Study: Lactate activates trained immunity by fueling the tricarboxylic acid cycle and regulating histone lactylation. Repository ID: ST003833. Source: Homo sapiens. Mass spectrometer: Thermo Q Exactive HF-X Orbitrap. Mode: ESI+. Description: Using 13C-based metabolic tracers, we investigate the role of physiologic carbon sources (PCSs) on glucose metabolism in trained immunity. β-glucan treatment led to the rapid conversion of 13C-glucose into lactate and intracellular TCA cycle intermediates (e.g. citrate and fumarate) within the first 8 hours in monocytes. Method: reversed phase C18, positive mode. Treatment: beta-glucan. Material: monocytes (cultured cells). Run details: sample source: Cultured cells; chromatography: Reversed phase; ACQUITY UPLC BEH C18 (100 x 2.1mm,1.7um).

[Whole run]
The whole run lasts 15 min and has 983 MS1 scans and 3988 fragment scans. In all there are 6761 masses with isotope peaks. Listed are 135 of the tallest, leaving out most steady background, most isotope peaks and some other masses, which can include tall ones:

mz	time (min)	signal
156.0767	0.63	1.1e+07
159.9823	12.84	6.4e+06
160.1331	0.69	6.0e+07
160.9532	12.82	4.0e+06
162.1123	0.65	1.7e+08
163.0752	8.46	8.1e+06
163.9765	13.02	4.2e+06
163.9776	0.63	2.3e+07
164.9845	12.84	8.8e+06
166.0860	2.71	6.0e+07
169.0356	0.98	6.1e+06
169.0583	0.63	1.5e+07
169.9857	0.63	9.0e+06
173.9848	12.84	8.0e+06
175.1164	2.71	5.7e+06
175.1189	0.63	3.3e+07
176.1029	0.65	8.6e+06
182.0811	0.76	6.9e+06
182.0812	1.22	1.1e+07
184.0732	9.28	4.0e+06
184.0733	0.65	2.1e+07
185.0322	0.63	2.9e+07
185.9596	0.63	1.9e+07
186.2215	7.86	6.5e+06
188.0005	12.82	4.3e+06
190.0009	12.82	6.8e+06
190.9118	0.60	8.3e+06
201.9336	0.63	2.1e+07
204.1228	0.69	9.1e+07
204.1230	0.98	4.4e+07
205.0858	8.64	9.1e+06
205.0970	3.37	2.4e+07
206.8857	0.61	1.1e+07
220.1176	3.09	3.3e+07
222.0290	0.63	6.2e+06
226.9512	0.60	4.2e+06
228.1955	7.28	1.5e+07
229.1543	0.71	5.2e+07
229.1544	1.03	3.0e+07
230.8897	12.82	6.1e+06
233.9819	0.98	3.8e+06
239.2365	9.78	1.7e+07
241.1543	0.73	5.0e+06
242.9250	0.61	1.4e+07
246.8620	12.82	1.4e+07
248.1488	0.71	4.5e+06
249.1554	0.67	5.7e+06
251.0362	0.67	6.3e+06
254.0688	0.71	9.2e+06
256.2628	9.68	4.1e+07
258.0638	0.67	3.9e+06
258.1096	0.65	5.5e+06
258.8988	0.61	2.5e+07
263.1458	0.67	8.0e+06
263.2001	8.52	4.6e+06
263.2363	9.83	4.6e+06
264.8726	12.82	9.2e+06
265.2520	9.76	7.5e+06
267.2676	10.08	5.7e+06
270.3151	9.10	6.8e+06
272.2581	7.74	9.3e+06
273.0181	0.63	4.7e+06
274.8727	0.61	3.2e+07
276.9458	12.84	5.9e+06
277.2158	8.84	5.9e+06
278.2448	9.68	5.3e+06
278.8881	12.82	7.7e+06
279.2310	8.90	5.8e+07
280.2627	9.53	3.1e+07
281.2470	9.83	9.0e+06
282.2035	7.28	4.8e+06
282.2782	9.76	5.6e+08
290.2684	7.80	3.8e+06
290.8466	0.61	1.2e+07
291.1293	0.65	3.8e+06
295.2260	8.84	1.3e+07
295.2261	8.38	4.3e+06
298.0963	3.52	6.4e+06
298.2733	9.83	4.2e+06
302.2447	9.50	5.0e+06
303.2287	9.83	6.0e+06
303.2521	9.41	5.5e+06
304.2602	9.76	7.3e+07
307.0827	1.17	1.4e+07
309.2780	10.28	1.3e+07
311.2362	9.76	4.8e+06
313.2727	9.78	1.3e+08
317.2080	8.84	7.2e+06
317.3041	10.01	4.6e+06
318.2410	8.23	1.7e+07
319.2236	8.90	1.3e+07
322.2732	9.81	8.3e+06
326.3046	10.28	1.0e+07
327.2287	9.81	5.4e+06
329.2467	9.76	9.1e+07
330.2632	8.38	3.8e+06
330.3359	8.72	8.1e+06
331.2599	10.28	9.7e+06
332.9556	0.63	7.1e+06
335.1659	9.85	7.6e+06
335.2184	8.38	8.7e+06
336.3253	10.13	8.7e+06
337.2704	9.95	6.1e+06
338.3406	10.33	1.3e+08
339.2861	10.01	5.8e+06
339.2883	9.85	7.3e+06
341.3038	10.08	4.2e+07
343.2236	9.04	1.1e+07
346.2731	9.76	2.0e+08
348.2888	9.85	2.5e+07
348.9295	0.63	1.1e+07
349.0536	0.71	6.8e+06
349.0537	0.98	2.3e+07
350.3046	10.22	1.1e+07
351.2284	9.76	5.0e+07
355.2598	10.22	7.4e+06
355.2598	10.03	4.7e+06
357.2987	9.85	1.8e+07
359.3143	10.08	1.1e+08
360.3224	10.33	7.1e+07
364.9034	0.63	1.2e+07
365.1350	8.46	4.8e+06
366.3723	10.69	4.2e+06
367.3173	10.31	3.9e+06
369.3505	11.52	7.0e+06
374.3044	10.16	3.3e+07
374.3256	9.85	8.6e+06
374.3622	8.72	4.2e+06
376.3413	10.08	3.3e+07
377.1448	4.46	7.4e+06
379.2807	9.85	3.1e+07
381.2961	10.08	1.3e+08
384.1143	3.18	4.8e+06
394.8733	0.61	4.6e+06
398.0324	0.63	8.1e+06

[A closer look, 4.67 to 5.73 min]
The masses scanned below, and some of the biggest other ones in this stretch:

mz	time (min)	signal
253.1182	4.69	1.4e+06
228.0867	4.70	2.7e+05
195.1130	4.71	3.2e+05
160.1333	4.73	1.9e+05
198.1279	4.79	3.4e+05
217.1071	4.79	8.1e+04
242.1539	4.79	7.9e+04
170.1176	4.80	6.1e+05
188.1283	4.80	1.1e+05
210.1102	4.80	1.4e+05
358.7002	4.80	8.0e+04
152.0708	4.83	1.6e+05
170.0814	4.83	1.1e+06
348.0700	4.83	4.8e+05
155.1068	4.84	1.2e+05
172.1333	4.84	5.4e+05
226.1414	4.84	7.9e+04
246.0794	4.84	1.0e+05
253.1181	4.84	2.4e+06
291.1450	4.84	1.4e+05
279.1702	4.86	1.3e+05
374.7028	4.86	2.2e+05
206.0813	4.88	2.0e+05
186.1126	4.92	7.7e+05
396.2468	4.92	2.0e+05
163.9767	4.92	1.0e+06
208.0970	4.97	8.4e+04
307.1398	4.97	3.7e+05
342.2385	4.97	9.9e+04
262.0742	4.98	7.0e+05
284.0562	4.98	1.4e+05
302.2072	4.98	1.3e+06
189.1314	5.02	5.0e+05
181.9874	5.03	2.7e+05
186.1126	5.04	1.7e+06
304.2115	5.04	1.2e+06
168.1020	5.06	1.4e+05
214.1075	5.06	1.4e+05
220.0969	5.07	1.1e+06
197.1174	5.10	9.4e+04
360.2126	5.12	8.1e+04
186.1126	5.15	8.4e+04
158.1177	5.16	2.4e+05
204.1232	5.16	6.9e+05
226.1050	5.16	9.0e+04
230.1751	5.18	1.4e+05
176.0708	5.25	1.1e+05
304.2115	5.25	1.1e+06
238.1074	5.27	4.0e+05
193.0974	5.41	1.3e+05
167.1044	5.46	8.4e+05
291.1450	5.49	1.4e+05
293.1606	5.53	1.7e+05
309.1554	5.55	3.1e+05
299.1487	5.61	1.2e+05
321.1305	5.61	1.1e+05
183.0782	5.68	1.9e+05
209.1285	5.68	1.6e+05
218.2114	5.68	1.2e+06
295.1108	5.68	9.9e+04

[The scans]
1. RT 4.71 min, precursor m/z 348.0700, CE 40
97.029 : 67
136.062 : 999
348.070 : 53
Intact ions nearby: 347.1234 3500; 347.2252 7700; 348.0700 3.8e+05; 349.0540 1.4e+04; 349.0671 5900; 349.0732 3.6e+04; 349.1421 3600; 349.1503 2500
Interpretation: [M+H]+ of C10H14N5O7P; a weak lead is adenosine 5'-monophosphate, Nc1ncnc2c1ncn2C1OC(COP(=O)(O)O)C(O)C1O or something close to it.
Chance of each structure for C10H14N5O7P [M+H]+: adenosine 5'-monophosphate, Nc1ncnc2c1ncn2C1OC(COP(=O)(O)O)C(O)C1O 41%; 2'-Adenylic acid, Nc1ncnc2c1ncn2C1OC(CO)C(O)C1OP(=O)(O)O 15%; 7-(5-O-phosphono-ribofuranosyl)-7H-purin-2-amine, N=c1nc2ncn(C3OC(COP(=O)(O)O)C(O)C3O)c2c[nH]1 4%; Alpha-adenosine monophosphate, Nc1ncnc2ncn(C3OC(COP(=O)(O)O)C(O)C3O)c12 4%; 3'-AMP, Nc1ncnc2c1ncn2C1OC(CO)C(OP(=O)(O)O)C1O 4%; other 32%
Assigned peaks: 97.029 = C5H5O2+; 136.062 = C5H6N5+; 348.070 = C10H15N5O7P+ precursor

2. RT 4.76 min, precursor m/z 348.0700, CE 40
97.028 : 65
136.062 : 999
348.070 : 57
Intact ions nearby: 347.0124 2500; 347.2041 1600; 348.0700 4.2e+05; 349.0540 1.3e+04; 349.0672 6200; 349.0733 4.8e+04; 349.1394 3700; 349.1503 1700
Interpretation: [M+H]+ of C10H14N5O7P; a weak lead is adenosine 5'-monophosphate, Nc1ncnc2c1ncn2C1OC(COP(=O)(O)O)C(O)C1O or something close to it.
Chance of each structure for C10H14N5O7P [M+H]+: adenosine 5'-monophosphate, Nc1ncnc2c1ncn2C1OC(COP(=O)(O)O)C(O)C1O 39%; 2'-Adenylic acid, Nc1ncnc2c1ncn2C1OC(CO)C(O)C1OP(=O)(O)O 14%; 7-(5-O-phosphono-ribofuranosyl)-7H-purin-2-amine, N=c1nc2ncn(C3OC(COP(=O)(O)O)C(O)C3O)c2c[nH]1 4%; Alpha-adenosine monophosphate, Nc1ncnc2ncn(C3OC(COP(=O)(O)O)C(O)C3O)c12 4%; 3'-AMP, Nc1ncnc2c1ncn2C1OC(CO)C(OP(=O)(O)O)C1O 3%; other 36%
Assigned peaks: 97.028 = C5H5O2+; 136.062 = C5H6N5+; 348.070 = C10H15N5O7P+ precursor

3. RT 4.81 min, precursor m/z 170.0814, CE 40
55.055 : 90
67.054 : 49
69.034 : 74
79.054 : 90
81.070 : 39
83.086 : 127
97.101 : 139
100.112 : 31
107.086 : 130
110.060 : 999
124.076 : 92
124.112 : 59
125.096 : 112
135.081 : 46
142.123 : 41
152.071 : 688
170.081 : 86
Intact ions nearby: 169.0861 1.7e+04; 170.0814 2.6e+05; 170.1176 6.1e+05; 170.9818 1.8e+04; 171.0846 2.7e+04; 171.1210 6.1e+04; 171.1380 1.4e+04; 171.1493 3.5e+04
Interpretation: C8H12NO3+; most likely C8H11NO3 as [M+H]+. No structure assigned. The spectrum may be mixed.
Assigned peaks: 55.055 = C4H7+ (loss of C4H5NO3); 67.054 = C5H7+ (loss of C3H5NO3); 69.034 = C4H5O+ (loss of C4H7NO2); 79.054 = C6H7+ (loss of C2H5NO3); 83.086 = C6H11+ (loss of C2HNO3); 110.060 = C6H8NO+ (loss of C2H4O2); 124.076 = C7H10NO+ (loss of CH2O2); 152.071 = C8H10NO2+ (loss of H2O); 170.081 = C8H12NO3+ precursor

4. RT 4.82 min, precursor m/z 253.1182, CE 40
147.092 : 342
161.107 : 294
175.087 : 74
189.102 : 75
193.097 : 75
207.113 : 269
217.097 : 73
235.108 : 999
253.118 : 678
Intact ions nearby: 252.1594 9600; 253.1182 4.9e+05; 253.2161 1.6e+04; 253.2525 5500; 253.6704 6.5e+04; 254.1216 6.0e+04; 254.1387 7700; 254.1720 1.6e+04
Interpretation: C12H17N2O4+; most likely C12H16N2O4 as [M+H]+. No structure assigned. Class: Diazines.
Chance of each structure for C12H16N2O4 [M+H]+: 3-ethyl-2,5-pyrazinedipropanoic acid, CCc1nc(CCC(=O)O)cnc1CCC(=O)O 43%; Cc1nc(CCC(=O)O)c(C)nc1CCC(=O)O 11%; O=C(O)CCCc1cnc(CCCC(=O)O)cn1 (in silico) 3%; other 43%
Assigned peaks: 147.092 = C9H11N2+ (loss of C3H6O4); 161.107 = C10H13N2+ (loss of C2H4O4); 175.087 = C10H11N2O+ (loss of C2H6O3); 189.102 = C11H13N2O+ (loss of CH2O2 + H2O); 193.097 = C10H13N2O2+ (loss of C2H4O2); 207.113 = C11H15N2O2+ (loss of CH2O2); 217.097 = C12H13N2O2+ (loss of 2 H2O); 235.108 = C12H15N2O3+ (loss of H2O); 253.118 = C12H17N2O4+ precursor

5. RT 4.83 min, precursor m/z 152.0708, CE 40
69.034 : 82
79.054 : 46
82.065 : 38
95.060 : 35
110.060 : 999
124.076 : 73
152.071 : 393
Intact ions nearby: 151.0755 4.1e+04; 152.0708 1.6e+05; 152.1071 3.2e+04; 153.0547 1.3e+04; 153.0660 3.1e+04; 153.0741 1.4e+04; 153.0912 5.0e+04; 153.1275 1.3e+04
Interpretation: The ion is C8H10NO2+.
Assigned peaks: 69.034 = C4H5O+ (loss of C4H5NO); 79.054 = C6H7+ (loss of C2H3NO2); 110.060 = C6H8NO+ (loss of C2H2O); 124.076 = C7H10NO+ (loss of CO); 152.071 = C8H10NO2+ precursor

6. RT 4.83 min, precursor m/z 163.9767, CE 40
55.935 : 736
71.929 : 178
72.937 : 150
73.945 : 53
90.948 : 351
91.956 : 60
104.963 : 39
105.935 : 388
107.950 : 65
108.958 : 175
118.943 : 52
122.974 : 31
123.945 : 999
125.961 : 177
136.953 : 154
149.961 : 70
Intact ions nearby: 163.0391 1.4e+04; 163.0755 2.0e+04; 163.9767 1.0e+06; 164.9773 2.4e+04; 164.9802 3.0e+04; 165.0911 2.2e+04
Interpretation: Likely inorganic or metal-containing ion.

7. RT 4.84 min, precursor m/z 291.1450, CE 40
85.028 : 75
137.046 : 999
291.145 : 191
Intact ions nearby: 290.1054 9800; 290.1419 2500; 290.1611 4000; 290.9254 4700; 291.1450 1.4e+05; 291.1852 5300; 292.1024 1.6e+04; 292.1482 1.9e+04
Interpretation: Ranked ion formulas (unconfirmed): C14H19N4O3+, score 0.77. If right, neutral C14H18N4O3, [M+H]+. Under C14H19N4O3+: peaks explained: 137.046 C5H5N4O+, 85.028 C4H5O2+.

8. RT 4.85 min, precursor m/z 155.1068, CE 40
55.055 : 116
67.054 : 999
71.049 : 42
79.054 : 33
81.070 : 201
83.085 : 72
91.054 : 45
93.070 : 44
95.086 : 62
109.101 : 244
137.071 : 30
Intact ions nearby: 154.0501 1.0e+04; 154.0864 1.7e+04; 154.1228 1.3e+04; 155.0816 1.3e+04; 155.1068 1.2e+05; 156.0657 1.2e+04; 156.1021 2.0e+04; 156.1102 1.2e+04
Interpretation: C9H15O2+; most likely C9H14O2 as [M+H]+. No structure assigned.
Assigned peaks: 55.055 = C4H7+ (loss of C5H8O2); 67.054 = C5H7+ (loss of C4H8O2); 71.049 = C4H7O+ (loss of C5H8O); 81.070 = C6H9+ (loss of C3H6O2); 83.085 = C6H11+ (loss of C3H4O2); 91.054 = C7H7+; 93.070 = C7H9+ (loss of C2H6O2); 95.086 = C7H11+ (loss of C2H4O2); 109.101 = C8H13+ (loss of CH2O2)

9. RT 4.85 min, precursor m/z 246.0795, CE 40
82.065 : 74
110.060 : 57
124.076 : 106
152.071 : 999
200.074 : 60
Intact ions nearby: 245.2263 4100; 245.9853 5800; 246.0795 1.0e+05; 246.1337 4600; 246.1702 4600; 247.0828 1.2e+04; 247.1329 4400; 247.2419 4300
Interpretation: C10H16NO4S+; most likely C10H15NO4S as [M+H]+. No structure assigned. Class: Carboxylic acids and derivatives.
Chance of each structure for C10H15NO4S [M+H]+: CSCCC(C(=O)O)N1C(=O)CC(C)C1=O 11%; 2-(2,6-dioxopiperidin-1-yl)-4-methylsulfanylbutanoic acid, CSCCC(C(=O)O)N1C(=O)CCCC1=O 5%; other 84%
Assigned peaks: 82.065 = C5H8N+ (loss of C5H8O4S); 110.060 = C6H8NO+ (loss of C4H8O3S); 124.076 = C7H10NO+ (loss of C3H6O3S); 152.071 = C8H10NO2+ (loss of C2H6O2S); 200.074 = C9H14NO2S+ (loss of CH2O2)

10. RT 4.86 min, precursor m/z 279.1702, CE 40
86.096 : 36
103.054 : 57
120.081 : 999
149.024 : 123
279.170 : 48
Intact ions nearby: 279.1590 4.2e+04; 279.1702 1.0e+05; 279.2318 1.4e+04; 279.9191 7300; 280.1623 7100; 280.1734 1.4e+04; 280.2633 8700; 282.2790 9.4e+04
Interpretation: [M+H]+ of C15H22N2O3; a weak lead is H-Phe-Leu-OH, CC(C)CC(NC(=O)C(N)Cc1ccccc1)C(=O)O or something close to it. Class: Carboxylic acids and derivatives.
Assigned peaks: 103.054 = C8H7+ (loss of C7H16N2O3); 120.081 = C8H10N+ (loss of C7H13NO3); 149.024 = C8H5O3+ (loss of C7H18N2); 279.170 = C15H23N2O3+ precursor

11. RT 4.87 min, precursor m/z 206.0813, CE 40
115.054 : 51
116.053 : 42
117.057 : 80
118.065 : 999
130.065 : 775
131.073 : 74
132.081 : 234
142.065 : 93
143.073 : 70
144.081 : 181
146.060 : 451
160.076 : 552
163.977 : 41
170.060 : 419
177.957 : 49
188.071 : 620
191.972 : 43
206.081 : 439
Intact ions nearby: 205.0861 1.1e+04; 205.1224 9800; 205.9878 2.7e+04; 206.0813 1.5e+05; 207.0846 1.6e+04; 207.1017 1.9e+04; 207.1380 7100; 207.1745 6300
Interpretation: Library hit: Indolelactic acid; C11H11NO3; [M+H]+; O=C(O)C(O)Cc1c[nH]c2ccccc12. Class: Organoheterocyclic compounds > Indoles and derivatives.
Assigned peaks: 115.054 = C9H7+ (loss of C2H5NO3); 118.065 = C8H8N+ (*c1c[nH]c2ccccc12); 130.065 = C9H8N+ indolylmethyl (quinolinium); 132.081 = C9H10N+ (*Cc1c[nH]c2ccccc12); 142.065 = C10H8N+ (loss of CH2O2 + H2O); 144.081 = C10H10N+ (loss of CH2O3); 146.060 = C9H8NO+ (loss of C2H4O2); 160.076 = C10H10NO+ (loss of CH2O2); 170.060 = C11H8NO+ (loss of 2 H2O); 188.071 = C11H10NO2+ (loss of H2O); 206.081 = C11H12NO3+ precursor

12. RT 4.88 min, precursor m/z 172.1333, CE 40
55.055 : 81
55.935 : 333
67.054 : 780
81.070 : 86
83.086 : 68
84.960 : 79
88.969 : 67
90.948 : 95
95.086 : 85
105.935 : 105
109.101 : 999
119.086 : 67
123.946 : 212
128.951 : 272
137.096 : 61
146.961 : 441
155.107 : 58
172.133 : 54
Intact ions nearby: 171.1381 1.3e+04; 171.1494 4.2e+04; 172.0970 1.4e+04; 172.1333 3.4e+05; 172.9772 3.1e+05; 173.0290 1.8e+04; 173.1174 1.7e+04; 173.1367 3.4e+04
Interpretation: The ion is C9H18NO2+. Another ion of the same compound would help confirm this.
Assigned peaks: 55.055 = C4H7+ (loss of C5H11NO2); 67.054 = C5H7+ (loss of C4H11NO2); 81.070 = C6H9+ (loss of C3H9NO2); 83.086 = C6H11+ (loss of C3H7NO2); 95.086 = C7H11+ (loss of C2H7NO2); 109.101 = C8H13+ (loss of CH5NO2); 119.086 = C9H11+ (loss of 2 H2O + NH3); 137.096 = C9H13O+ (loss of H2O + NH3); 155.107 = C9H15O2+ (loss of NH3); 172.133 = C9H18NO2+ precursor

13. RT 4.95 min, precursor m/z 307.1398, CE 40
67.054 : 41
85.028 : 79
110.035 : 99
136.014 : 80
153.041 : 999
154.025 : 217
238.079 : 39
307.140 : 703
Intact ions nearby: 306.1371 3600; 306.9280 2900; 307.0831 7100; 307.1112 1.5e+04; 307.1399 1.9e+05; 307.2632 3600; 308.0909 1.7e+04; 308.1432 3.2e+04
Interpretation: Ranked ion formulas (unconfirmed): C14H19N4O4+, score 0.57. If right, neutral C14H18N4O4, [M+H]+. Under C14H19N4O4+: peaks explained: 154.025 C5H4N3O3+, 153.041 C5H5N4O2+, 110.035 C4H4N3O+, 85.028 C4H5O2+, 67.054 C5H7+.

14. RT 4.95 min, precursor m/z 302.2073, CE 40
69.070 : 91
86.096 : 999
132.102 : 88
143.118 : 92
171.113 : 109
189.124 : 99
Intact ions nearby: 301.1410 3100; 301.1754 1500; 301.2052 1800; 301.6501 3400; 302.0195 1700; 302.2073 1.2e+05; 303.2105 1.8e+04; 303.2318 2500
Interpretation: C14H28N3O4+; most likely C14H27N3O4 as [M+H]+. No structure assigned.
Chance of each structure for C14H27N3O4 [M+H]+: CC(C)CC(N)C(=O)NCC(=O)NC(CC(C)C)C(=O)O 13%; Leu-Gly-Ile, CCC(C)C(NC(=O)CNC(=O)C(N)CC(C)C)C(=O)O 8%; Ile-Gly-Leu, CCC(C)C(N)C(=O)NCC(=O)NC(CC(C)C)C(=O)O 7%; Ile-Gly-Ile, CCC(C)C(N)C(=O)NCC(=O)NC(C(=O)O)C(C)CC 5%; other 67%
Assigned peaks: 69.070 = C5H9+; 86.096 = C5H12N+; 132.102 = C6H14NO2+ (loss of C8H14N2O2); 143.118 = C7H15N2O+ (loss of C7H13NO3); 171.113 = C8H15N2O2+ (loss of C6H13NO2); 189.124 = C8H17N2O3+ (loss of C6H11NO)

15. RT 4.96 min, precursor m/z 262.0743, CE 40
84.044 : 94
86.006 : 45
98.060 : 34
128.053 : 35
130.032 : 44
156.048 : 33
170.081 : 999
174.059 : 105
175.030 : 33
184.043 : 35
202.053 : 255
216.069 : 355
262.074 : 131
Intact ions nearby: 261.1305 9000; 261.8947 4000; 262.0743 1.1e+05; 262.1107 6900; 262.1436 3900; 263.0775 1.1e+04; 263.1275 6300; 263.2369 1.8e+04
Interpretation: The ion is C10H16NO5S+. Class: Carboxylic acids and derivatives.
Chance of each structure for C10H17NO6S [M+H-H2O]+: O=C(O)CCCC(NC(CCS)C(=O)O)C(=O)O 6%; CSCCC(NC(CCC(=O)O)C(=O)O)C(=O)O 4%; other 90%
Assigned peaks: 84.044 = C4H6NO+ (loss of C6H10O4S); 86.006 = C3H4NS+ (loss of C7H12O5); 130.032 = C5H8NOS+ (loss of C5H8O4); 170.081 = C8H12NO3+ (loss of C2H4O2S); 174.059 = C7H12NO2S+ (loss of C3H4O3); 202.053 = C8H12NO3S+ (loss of C2H4O2); 216.069 = C9H14NO3S+ (loss of CH2O2); 262.074 = C10H16NO5S+ precursor

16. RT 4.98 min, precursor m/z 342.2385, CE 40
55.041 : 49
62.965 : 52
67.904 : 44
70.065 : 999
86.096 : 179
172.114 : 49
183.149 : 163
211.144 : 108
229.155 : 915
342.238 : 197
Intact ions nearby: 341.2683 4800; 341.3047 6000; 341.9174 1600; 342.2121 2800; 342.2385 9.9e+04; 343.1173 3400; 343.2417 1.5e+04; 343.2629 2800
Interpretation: [M+H]+ of diprotin A (C17H31N3O4); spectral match. CCC(C)C(NC(=O)C1CCCN1C(=O)C(N)C(C)CC)C(=O)O Isomers are not excluded. (Carboxylic acids and derivatives).
Assigned peaks: 70.065 = C4H8N+; 86.096 = C5H12N+; 183.149 = C10H19N2O+ (loss of C7H13NO3); 211.144 = C11H19N2O2+ (loss of C6H13NO2); 229.155 = C11H21N2O3+ (loss of C6H11NO); 342.238 = C17H32N3O4+ precursor

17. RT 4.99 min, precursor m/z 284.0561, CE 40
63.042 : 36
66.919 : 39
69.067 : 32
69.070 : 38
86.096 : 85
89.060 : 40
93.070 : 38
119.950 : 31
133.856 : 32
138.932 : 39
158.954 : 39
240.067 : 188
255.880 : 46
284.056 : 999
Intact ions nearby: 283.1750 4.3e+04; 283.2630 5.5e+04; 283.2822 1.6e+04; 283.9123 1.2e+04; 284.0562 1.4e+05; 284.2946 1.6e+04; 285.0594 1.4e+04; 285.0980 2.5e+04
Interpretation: The ion is C10H15NNaO5S+. Class: Carboxylic acids and derivatives. Another ion of the same compound would help confirm this.
Assigned peaks: 69.070 = C5H9+; 86.096 = C5H12N+ (loss of C5H3NaO5S); 89.060 = C4H9O2+ (loss of C6H6NNaO3S); 93.070 = C7H9+ (loss of C3H6NNaO5S); 240.067 = C9H15NNaO3S+ (loss of CO2); 284.056 = C10H15NNaO5S+ precursor

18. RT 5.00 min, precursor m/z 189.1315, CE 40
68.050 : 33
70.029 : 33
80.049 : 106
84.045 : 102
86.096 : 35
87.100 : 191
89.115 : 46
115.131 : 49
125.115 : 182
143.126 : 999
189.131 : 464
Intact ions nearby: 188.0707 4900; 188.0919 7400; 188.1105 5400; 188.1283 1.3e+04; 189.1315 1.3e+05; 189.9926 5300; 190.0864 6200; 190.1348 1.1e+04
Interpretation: Neutral losses: CH2O2 to 143.126, CH2O2 + H2O to 125.115.

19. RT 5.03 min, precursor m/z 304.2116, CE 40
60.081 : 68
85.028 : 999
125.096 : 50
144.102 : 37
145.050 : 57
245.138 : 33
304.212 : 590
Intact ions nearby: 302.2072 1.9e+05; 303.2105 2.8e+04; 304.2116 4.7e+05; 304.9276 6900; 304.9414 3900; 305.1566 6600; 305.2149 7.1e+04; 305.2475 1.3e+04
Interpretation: Lipid: CAR 8:0;O (C15H29NO5, [M+H]+).
Assigned peaks: 60.081 = C3H10N+; 85.028 = C4H5O2+; 125.096 = C8H13O+ (loss of C7H17NO4); 145.050 = C6H9O4+ (loss of C9H21NO); 304.212 = C15H30NO5+ precursor

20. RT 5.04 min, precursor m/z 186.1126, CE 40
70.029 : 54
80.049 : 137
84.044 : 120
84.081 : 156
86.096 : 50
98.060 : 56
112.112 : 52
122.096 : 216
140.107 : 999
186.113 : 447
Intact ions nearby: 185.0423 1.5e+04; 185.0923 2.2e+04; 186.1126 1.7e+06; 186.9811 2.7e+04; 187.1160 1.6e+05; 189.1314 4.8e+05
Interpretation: The ion is C9H16NO3+.
Assigned peaks: 70.029 = C3H4NO+ (loss of C6H12O2); 80.049 = C5H6N+ (loss of C4H10O3); 84.044 = C4H6NO+ (loss of C5H10O2); 84.081 = C5H10N+ (loss of C4H6O3); 86.096 = C5H12N+ (loss of C4H4O3); 98.060 = C5H8NO+ (loss of C4H8O2); 112.112 = C7H14N+ (loss of C2H2O3); 122.096 = C8H12N+ (loss of CH2O2 + H2O); 140.107 = C8H14NO+ (loss of CH2O2); 186.113 = C9H16NO3+ precursor

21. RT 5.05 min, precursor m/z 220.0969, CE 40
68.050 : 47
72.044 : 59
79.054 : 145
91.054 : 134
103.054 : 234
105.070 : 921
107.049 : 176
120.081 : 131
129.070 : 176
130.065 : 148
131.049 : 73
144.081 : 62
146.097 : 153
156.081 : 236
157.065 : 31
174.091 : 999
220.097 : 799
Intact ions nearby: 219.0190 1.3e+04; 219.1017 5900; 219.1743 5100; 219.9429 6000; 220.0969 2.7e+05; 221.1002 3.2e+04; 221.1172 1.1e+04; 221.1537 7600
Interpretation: The ion is C12H14NO3+. Class: Carboxylic acids and derivatives.
Assigned peaks: 68.050 = C4H6N+ (loss of C8H8O3); 72.044 = C3H6NO+ (loss of C9H8O2); 79.054 = C6H7+ (loss of C6H7NO3); 91.054 = C7H7+ (loss of C5H7NO3); 103.054 = C8H7+ (loss of C4H7NO3); 105.070 = C8H9+ (loss of C4H5NO3); 107.049 = C7H7O+ (loss of C5H7NO2); 120.081 = C8H10N+ (loss of C4H4O3); 129.070 = C10H9+ (loss of C2H5NO3); 130.065 = C9H8N+ (loss of C3H6O3); 131.049 = C9H7O+ (loss of C3H7NO2); 144.081 = C10H10N+ (loss of C2H4O3); 146.097 = C10H12N+ (loss of C2H2O3); 156.081 = C11H10N+ (loss of CH2O2 + H2O); 174.091 = C11H12NO+ (loss of CH2O2); 220.097 = C12H14NO3+ precursor

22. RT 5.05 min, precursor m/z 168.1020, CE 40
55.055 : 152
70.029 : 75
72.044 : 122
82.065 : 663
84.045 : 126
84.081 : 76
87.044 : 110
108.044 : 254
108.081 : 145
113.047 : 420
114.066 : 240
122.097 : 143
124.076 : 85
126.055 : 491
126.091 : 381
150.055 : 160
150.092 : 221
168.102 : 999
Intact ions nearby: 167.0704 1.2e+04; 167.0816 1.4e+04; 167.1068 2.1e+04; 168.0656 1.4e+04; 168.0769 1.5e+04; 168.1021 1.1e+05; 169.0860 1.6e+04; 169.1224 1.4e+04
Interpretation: The ion is C9H14NO2+.
Assigned peaks: 55.055 = C4H7+ (loss of C5H7NO2); 70.029 = C3H4NO+ (loss of C6H10O); 72.044 = C3H6NO+ (loss of C6H8O); 82.065 = C5H8N+ (loss of C4H6O2); 84.045 = C4H6NO+ (loss of C5H8O); 84.081 = C5H10N+ (loss of C4H4O2); 87.044 = C4H7O2+ (loss of C5H7N); 108.044 = C6H6NO+ (loss of C3H8O); 108.081 = C7H10N+ (loss of C2H4O2); 122.097 = C8H12N+ (loss of CH2O2); 124.076 = C7H10NO+ (loss of C2H4O); 126.055 = C6H8NO2+ (loss of C3H6); 126.091 = C7H12NO+ (loss of C2H2O); 150.092 = C9H12NO+ (loss of H2O); 168.102 = C9H14NO2+ precursor

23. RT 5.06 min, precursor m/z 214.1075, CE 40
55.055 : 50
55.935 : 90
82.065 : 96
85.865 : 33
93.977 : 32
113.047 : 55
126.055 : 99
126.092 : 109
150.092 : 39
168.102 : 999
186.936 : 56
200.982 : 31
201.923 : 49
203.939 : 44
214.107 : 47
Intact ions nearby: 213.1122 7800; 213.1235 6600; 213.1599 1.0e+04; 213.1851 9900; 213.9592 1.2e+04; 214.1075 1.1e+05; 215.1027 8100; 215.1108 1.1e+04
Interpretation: C10H16NO4+; most likely C10H15NO4 as [M+H]+. No structure assigned. Class: Carboxylic acids and derivatives.
Chance of each structure for C10H15NO4 [M+H]+: kainic acid, C=C(C)C1CNC(C(=O)O)C1CC(=O)O 4%; CC1(C)OC(=O)CC2C(C(=O)O)NCC21 4%; CC(=O)C=CC(=O)NC(C(=O)O)C(C)C (in silico) 4%; other 88%
Assigned peaks: 55.055 = C4H7+ (loss of C6H9NO4); 82.065 = C5H8N+ (loss of C5H8O4); 126.055 = C6H8NO2+ (loss of C4H8O2); 126.092 = C7H12NO+ (loss of C3H4O3); 168.102 = C9H14NO2+ (loss of CH2O2); 214.107 = C10H16NO4+ precursor

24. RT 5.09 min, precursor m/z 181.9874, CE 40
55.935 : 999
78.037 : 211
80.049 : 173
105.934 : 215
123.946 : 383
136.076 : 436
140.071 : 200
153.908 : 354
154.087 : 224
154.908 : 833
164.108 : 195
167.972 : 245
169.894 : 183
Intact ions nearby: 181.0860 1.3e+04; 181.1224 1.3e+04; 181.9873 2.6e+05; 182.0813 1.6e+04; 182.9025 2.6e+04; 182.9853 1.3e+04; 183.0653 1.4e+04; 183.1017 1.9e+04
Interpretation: Likely inorganic or metal-containing ion.

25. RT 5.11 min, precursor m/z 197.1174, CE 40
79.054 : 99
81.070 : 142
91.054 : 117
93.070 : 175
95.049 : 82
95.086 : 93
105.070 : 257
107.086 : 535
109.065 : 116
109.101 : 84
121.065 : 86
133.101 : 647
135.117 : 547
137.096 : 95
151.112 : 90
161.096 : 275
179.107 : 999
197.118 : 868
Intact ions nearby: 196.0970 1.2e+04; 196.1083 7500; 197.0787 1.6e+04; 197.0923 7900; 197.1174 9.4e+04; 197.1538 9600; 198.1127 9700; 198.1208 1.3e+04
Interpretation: Putatively Loliolide (C11H16O3, [M+H]+): CC1(C)CC(O)CC2(C)OC(=O)C=C12.
Assigned peaks: 79.054 = C6H7+ (loss of C5H10O3); 81.070 = C6H9+ (loss of C5H8O3); 91.054 = C7H7+ (loss of C4H10O3); 93.070 = C7H9+ (loss of C4H8O3); 95.049 = C6H7O+ (loss of C5H10O2); 95.086 = C7H11+ (loss of C4H6O3); 105.070 = C8H9+ (loss of C3H8O3); 107.086 = C8H11+ (loss of C3H6O3); 109.065 = C7H9O+ (loss of C4H8O2); 109.101 = C8H13+ (loss of C3H4O3); 121.065 = C8H9O+ (loss of C3H8O2); 133.101 = C10H13+ (loss of CH2O2 + H2O); 135.117 = C10H15+ (loss of CH2O3); 137.096 = C9H13O+ (loss of C2H4O2); 151.112 = C10H15O+ (loss of CH2O2); 161.096 = C11H13O+ (loss of 2 H2O); 179.107 = C11H15O2+ (loss of H2O); 197.118 = C11H17O3+ precursor

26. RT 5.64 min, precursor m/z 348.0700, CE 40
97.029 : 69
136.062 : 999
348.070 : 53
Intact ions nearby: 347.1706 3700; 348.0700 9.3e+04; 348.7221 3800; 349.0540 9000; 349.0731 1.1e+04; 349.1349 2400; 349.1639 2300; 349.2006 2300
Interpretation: [M+H]+ of C10H14N5O7P, probably adenosine 5'-monophosphate, Nc1ncnc2c1ncn2C1OC(COP(=O)(O)O)C(O)C1O. Class: Purine nucleotides.
Chance of each structure for C10H14N5O7P [M+H]+: adenosine 5'-monophosphate, Nc1ncnc2c1ncn2C1OC(COP(=O)(O)O)C(O)C1O 74%; 2'-Adenylic acid, Nc1ncnc2c1ncn2C1OC(CO)C(O)C1OP(=O)(O)O 5%; other 21%
Assigned peaks: 97.029 = C5H5O2+; 136.062 = C5H6N5+ protonated adenine; 348.070 = C10H15N5O7P+ precursor

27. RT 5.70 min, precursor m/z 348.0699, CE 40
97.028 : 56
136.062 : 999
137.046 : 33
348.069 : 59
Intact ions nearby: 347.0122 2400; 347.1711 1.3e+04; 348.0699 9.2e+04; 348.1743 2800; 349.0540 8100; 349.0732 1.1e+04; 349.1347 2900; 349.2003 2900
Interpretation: [M+H]+ of C10H14N5O7P; probably adenosine 5'-monophosphate, Nc1ncnc2c1ncn2C1OC(COP(=O)(O)O)C(O)C1O or a near isomer. Class: Purine nucleotides.
Chance of each structure for C10H14N5O7P [M+H]+: adenosine 5'-monophosphate, Nc1ncnc2c1ncn2C1OC(COP(=O)(O)O)C(O)C1O 40%; 3'-AMP, Nc1ncnc2c1ncn2C1OC(CO)C(OP(=O)(O)O)C1O 3%; other 57%
Assigned peaks: 97.028 = C5H5O2+; 136.062 = C5H6N5+; 348.069 = C10H15N5O7P+ precursor

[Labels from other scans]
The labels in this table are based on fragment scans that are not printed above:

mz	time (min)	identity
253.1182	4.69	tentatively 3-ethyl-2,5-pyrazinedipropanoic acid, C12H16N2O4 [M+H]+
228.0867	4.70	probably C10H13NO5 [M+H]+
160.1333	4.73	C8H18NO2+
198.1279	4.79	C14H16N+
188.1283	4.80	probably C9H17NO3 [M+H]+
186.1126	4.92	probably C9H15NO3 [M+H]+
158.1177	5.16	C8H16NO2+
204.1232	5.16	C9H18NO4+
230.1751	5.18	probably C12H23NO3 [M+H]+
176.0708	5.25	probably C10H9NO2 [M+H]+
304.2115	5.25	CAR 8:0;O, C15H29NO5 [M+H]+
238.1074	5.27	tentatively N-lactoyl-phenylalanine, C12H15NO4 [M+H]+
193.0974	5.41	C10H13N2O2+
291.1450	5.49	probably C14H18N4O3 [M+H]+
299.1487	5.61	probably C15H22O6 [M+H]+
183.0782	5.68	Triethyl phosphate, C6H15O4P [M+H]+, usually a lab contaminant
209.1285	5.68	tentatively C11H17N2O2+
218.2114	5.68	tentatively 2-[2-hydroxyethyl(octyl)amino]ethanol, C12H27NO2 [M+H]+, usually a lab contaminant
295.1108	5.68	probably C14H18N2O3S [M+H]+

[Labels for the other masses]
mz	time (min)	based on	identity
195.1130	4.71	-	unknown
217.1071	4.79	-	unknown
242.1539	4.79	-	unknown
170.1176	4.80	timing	probably [M+H-H2O]+ of the molecule that gives 188.1283 (C9H17NO3)
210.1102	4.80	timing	probably [M+Na]+ of the molecule that gives 188.1283 (C9H17NO3)
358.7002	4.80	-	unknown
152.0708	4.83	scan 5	C8H10NO2+
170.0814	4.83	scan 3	probably C8H11NO3 [M+H]+ (the spectrum may be mixed)
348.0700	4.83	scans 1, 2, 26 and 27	likely adenosine 5'-monophosphate, C10H14N5O7P [M+H]+
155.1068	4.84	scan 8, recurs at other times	probably C9H14O2 [M+H]+ (perhaps background, or a peak's tail)
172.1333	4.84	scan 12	probably C9H18NO2+
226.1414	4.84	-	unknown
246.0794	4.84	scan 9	probably C10H15NO4S [M+H]+
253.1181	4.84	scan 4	probably C12H16N2O4 [M+H]+
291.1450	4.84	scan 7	unknown
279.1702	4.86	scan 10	tentatively H-Phe-Leu-OH or an isomer, C15H22N2O3 [M+H]+
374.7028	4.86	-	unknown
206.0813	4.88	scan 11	putatively Indolelactic acid, C11H11NO3 [M+H]+
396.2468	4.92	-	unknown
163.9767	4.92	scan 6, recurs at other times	probably an inorganic or metal-containing ion (perhaps background, or a peak's tail)
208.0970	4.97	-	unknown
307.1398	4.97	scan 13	unknown
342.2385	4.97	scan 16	putatively diprotin A or an isomer, C17H31N3O4 [M+H]+
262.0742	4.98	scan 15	C10H16NO5S+
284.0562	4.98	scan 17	probably C10H15NNaO5S+
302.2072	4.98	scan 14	probably C14H27N3O4 [M+H]+
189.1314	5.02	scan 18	unknown
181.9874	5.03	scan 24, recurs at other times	probably an inorganic or metal-containing ion (perhaps background, or a peak's tail)
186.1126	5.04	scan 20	C9H16NO3+
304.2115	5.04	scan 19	CAR 8:0;O, C15H29NO5 [M+H]+
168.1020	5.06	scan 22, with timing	C9H14NO2+, probably an in-source fragment of the molecule that gives 214.1075 (C10H15NO4)
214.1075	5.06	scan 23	probably C10H15NO4 [M+H]+
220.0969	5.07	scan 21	C12H14NO3+
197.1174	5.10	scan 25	putatively Loliolide, C11H16O3 [M+H]+
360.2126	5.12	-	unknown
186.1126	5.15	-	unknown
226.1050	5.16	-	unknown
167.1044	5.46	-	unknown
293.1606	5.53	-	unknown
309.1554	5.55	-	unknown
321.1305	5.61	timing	probably [M+Na]+ of the molecule that gives 299.1487 (C15H22O6)

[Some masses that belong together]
- At 4.80 min, 3 masses probably come from one molecule, C9H17NO3: 188.1283 [M+H]+, 210.1102 [M+Na]+ and 170.1176 [M+H-H2O]+.
- At 5.06 min, 2 masses probably come from one molecule, C10H15NO4: 214.1075 [M+H]+ and 168.1020 fragment.
- At 5.61 min, 2 masses probably come from one molecule, C15H22O6: 299.1487 [M+H]+ and 321.1305 [M+Na]+.